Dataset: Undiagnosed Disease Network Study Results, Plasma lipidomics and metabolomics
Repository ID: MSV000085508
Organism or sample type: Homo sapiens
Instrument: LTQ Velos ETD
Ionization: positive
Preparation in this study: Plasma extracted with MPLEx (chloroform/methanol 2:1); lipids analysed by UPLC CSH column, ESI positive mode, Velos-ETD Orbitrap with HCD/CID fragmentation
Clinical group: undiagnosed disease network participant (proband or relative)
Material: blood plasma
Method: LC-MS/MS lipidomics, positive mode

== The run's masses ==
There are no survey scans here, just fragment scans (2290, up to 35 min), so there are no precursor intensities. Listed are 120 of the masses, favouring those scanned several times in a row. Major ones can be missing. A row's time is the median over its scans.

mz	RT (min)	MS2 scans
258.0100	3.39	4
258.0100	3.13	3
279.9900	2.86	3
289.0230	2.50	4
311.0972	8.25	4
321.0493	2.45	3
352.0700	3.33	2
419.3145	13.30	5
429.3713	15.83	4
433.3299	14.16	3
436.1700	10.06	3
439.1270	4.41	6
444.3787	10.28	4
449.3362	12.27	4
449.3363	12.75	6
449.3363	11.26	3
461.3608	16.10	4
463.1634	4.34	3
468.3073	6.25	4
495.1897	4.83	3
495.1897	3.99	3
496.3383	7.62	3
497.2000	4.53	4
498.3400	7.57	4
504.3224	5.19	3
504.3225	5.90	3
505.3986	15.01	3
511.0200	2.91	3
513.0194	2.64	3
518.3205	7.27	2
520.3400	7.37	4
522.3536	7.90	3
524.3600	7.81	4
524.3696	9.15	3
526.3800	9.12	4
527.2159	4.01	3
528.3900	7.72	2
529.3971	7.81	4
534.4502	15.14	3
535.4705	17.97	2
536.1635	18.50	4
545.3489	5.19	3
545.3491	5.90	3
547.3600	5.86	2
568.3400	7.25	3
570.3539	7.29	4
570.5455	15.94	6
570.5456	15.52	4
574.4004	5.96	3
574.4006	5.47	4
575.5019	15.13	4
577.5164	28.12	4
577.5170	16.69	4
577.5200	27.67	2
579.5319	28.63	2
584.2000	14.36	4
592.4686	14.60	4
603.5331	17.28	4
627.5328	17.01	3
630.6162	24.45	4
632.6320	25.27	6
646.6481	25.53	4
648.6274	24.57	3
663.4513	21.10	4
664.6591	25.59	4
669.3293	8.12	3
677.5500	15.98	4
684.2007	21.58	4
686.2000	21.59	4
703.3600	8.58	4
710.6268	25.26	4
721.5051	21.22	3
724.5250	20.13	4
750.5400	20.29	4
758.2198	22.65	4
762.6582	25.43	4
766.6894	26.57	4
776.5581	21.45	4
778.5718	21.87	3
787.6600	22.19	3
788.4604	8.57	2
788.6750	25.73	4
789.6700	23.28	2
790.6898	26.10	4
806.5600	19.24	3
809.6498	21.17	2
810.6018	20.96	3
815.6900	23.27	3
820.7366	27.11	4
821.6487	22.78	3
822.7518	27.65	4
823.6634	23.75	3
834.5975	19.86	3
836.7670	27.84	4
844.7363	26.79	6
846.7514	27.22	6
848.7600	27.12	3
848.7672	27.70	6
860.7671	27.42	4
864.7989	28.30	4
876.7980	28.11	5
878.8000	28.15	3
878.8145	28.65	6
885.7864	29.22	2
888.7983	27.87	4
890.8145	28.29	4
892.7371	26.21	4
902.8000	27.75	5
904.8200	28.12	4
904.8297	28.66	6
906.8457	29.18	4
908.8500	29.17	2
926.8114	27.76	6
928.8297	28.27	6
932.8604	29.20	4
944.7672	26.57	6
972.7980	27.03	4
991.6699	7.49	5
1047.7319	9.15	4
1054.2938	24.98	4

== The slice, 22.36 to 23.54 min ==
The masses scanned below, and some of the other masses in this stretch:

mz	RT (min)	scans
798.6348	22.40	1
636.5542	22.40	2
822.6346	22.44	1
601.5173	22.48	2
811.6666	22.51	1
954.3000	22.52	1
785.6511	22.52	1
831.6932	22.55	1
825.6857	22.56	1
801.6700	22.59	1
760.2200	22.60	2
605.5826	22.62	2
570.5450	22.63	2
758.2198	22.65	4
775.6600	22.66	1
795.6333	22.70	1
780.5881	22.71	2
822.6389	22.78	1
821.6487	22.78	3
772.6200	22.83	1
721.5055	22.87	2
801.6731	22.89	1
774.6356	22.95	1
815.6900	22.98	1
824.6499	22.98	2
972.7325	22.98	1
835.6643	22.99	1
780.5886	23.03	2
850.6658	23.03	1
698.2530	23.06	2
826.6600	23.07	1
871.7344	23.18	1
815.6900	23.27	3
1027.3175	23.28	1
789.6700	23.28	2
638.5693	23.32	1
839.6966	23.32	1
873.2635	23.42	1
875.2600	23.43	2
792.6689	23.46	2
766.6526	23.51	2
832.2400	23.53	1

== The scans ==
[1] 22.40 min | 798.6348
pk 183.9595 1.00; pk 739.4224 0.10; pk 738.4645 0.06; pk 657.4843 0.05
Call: Best ion formula, uncertain: C46H89NO7P+. This scan alone may not settle the call. Much of the strong signal is not assigned to this ion.

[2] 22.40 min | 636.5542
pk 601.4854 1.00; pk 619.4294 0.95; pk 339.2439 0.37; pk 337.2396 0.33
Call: Best ion formula, uncertain: C39H74NO5+. Much of the strong signal is not assigned to this ion.

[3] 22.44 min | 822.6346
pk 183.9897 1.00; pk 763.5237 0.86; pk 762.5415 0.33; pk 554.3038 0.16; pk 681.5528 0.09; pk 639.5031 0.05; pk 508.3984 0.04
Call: Best ion formula, uncertain: C48H89NO7P+. This scan alone may not settle the call. Much of the strong signal is not assigned to this ion.

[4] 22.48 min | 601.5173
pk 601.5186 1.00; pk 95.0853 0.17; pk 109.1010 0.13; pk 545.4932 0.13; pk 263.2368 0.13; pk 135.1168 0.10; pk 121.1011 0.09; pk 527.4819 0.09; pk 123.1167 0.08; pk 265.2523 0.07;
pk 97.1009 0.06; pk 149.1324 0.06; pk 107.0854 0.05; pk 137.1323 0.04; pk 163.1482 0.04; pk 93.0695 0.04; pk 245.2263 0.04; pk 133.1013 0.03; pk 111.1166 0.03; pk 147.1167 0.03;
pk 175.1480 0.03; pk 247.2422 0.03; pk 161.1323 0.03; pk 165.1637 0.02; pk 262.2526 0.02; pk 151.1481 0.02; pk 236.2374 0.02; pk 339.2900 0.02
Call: C39H69O4+; most likely C39H70O5 as [M+H-H2O]+. No structure assigned.
Fragment ions: 93.0695 C7H9+; 95.0853 C7H11+; 97.1009 C7H13+; 107.0854 C8H11+; 109.1010 C8H13+; 111.1166 C8H15+; 121.1011 C9H13+; 123.1167 C9H15+; 133.1013 C10H13+; 135.1168 C10H15+; 137.1323 C10H17+; 147.1167 C11H15+; 149.1324 C11H17+; 151.1481 C11H19+; 161.1323 C12H17+; 163.1482 C12H19+; 165.1637 C12H21+; 175.1480 C13H19+; 245.2263 C18H29+; 247.2422 C18H31+; 263.2368 C18H31O+; 265.2523 C18H33O+; 339.2900 C21H39O3+; 527.4819 C36H63O2+ loss of C3H6O2; 545.4932 C36H65O3+ loss of C3H4O; 601.5186 C39H69O4+ precursor

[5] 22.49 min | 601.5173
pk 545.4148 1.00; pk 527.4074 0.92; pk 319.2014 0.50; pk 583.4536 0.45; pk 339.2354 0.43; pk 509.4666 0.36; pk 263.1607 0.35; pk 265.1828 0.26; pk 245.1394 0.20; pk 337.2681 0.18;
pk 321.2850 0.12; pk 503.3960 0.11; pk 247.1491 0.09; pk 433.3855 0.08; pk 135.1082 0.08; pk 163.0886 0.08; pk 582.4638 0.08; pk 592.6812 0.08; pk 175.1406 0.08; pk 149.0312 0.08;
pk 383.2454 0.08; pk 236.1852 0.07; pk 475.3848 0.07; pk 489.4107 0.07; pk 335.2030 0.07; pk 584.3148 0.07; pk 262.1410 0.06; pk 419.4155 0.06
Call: Best ion formula, uncertain: C39H69O4+. This scan alone may not settle the call. Much of the strong signal is not assigned to this ion.

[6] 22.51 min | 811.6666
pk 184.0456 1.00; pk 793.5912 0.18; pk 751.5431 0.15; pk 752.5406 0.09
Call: Best ion formula, uncertain: C47H92N2O6P+. This scan alone may not settle the call. Much of the strong signal is not assigned to this ion.

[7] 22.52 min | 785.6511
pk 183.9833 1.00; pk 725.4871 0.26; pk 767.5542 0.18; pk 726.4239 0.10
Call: Best ion formula, uncertain: C45H90N2O6P+. This scan alone may not settle the call. Much of the strong signal is not assigned to this ion.

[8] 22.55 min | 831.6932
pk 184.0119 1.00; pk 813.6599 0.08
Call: Best ion formula, uncertain: C47H96N2O7P+. This scan alone may not settle the call.

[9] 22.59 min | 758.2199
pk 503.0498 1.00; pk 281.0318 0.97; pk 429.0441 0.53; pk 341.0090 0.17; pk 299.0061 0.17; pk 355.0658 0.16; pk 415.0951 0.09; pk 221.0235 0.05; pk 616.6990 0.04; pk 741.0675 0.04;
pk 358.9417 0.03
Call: Reads as siloxane background ion. This scan alone may not settle the call.

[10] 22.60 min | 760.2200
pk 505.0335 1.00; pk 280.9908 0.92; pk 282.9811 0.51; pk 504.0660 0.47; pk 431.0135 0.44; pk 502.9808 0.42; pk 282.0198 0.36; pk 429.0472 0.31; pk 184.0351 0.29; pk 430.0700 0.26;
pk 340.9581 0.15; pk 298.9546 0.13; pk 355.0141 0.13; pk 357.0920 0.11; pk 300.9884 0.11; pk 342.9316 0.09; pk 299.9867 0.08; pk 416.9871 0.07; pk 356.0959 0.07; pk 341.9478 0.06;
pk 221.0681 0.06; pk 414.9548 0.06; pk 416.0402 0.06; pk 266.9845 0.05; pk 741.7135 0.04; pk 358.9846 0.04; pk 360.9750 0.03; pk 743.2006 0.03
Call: Reads as siloxane background ion. This scan alone may not settle the call.

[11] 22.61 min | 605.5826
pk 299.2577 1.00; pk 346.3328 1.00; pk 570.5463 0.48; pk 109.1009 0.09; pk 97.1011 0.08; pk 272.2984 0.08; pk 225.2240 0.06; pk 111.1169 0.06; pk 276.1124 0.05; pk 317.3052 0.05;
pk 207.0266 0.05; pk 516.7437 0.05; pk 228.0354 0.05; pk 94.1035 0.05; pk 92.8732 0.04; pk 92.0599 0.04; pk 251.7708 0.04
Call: Reads as inorganic or metal-containing ion. This scan alone may not settle the call.

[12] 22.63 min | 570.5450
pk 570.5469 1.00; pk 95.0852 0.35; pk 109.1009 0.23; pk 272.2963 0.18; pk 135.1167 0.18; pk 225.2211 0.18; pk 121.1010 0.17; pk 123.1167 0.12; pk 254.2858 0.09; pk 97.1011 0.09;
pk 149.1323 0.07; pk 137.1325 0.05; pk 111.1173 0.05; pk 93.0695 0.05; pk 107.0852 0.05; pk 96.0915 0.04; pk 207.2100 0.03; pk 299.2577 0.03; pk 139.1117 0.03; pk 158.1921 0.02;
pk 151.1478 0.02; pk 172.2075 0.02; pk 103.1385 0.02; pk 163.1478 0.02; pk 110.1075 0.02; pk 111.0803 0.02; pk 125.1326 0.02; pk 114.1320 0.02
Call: Low-mass fragments fit 163.1478 C12H19+, 151.1478 C11H19+, 149.1323 C11H17+, 139.1117 C9H15O+, 137.1325 C10H17+, 135.1167 C10H15+, 123.1167 C9H15+, 121.1010 C9H13+, 111.0803 C7H11O+, 109.1009 C8H13+, 107.0852 C8H11+, 97.1011 C7H13+, 95.0852 C7H11+, 93.0695 C7H9+.

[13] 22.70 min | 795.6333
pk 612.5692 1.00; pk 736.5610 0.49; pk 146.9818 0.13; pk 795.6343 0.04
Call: C44H89N2NaO6P+; most likely C44H89N2O6P as [M+Na]+. No structure assigned.
Fragment ions: 146.9818 C2H5NaO4P+; 736.5610 C41H80NNaO6P+ loss of C3H9N; 795.6343 C44H89N2NaO6P+ precursor

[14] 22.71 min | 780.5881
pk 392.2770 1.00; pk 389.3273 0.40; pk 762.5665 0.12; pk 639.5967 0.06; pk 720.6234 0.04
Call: Best ion formula, uncertain: C45H83NO7P+. This scan alone may not settle the call.

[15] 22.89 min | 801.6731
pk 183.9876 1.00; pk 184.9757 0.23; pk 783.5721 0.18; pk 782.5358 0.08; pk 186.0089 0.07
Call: Best ion formula, uncertain: C46H92N2O6P+. What was isolated is the M+2 isotope of that ion.

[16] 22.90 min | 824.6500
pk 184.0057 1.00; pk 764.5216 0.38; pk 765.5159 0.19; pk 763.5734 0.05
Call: Ion formula C48H91NO7P+; adduct and structure open. This scan alone may not settle the call.

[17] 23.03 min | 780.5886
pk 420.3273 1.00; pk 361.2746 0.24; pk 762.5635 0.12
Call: Ion formula C45H83NO7P+; adduct and structure open.

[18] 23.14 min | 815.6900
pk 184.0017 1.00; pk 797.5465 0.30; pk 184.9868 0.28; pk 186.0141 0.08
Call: Best ion formula, uncertain: C47H94N2O6P+. What was isolated is the M+2 isotope of that ion.

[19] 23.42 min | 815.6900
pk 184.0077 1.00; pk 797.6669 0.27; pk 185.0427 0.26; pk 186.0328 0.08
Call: Tentatively the lipid SM 42:2;O2 (C47H93N2O6P, [M+H]+). What was isolated is the M+2 isotope of that ion.

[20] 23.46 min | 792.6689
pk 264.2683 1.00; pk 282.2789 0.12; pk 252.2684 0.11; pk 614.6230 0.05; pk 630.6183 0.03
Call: Likely the lipid HexCer 42:2;O2 (C48H91NO8, [M+H-H2O]+).
Fragment ions: 252.2684 C17H34N+; 264.2683 C18H34N+; 282.2789 C18H36NO+; 614.6230 C42H80NO+

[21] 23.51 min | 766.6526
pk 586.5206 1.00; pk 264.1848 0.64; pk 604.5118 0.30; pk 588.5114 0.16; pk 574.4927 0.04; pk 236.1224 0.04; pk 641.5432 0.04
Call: Ion formula C46H88NO7+; adduct and structure open. This scan alone may not settle the call.

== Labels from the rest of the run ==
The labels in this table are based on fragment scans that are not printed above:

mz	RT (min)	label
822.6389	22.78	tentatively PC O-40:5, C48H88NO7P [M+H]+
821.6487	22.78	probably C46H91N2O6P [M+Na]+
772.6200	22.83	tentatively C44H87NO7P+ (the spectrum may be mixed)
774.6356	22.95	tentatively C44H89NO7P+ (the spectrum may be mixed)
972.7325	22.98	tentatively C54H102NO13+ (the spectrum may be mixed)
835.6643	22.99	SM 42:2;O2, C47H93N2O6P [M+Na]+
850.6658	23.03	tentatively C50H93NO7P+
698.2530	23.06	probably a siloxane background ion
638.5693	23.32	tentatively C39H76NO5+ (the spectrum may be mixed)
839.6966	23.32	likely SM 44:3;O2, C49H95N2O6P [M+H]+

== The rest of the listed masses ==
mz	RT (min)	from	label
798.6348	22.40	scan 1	tentatively C46H89NO7P+ (the spectrum may be mixed)
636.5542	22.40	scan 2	tentatively C39H74NO5+ (the spectrum may be mixed)
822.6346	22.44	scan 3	tentatively C48H89NO7P+ (the spectrum may be mixed)
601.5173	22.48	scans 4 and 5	probably C39H70O5 [M+H-H2O]+
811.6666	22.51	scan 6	tentatively C47H92N2O6P+ (the spectrum may be mixed)
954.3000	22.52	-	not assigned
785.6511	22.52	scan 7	tentatively C45H90N2O6P+ (the spectrum may be mixed)
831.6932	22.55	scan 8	tentatively C47H96N2O7P+
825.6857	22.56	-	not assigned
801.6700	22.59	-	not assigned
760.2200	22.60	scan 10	probably a siloxane background ion
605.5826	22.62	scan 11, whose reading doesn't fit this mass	not assigned
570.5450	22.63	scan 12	not assigned
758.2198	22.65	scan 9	probably a siloxane background ion
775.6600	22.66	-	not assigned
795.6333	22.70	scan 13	probably C44H89N2O6P [M+Na]+
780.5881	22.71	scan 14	tentatively C45H83NO7P+
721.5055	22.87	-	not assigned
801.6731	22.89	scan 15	perhaps an isotope peak of C46H92N2O6P+
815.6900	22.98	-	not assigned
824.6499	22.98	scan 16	probably C48H91NO7P+
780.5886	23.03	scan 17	probably C45H83NO7P+
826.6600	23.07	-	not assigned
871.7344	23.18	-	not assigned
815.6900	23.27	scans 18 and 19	perhaps an isotope peak of C47H94N2O6P+
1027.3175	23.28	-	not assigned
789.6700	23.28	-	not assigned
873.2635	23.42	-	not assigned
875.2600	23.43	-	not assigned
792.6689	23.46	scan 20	likely HexCer 42:2;O2, C48H91NO8 [M+H-H2O]+
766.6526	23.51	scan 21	probably C46H88NO7+
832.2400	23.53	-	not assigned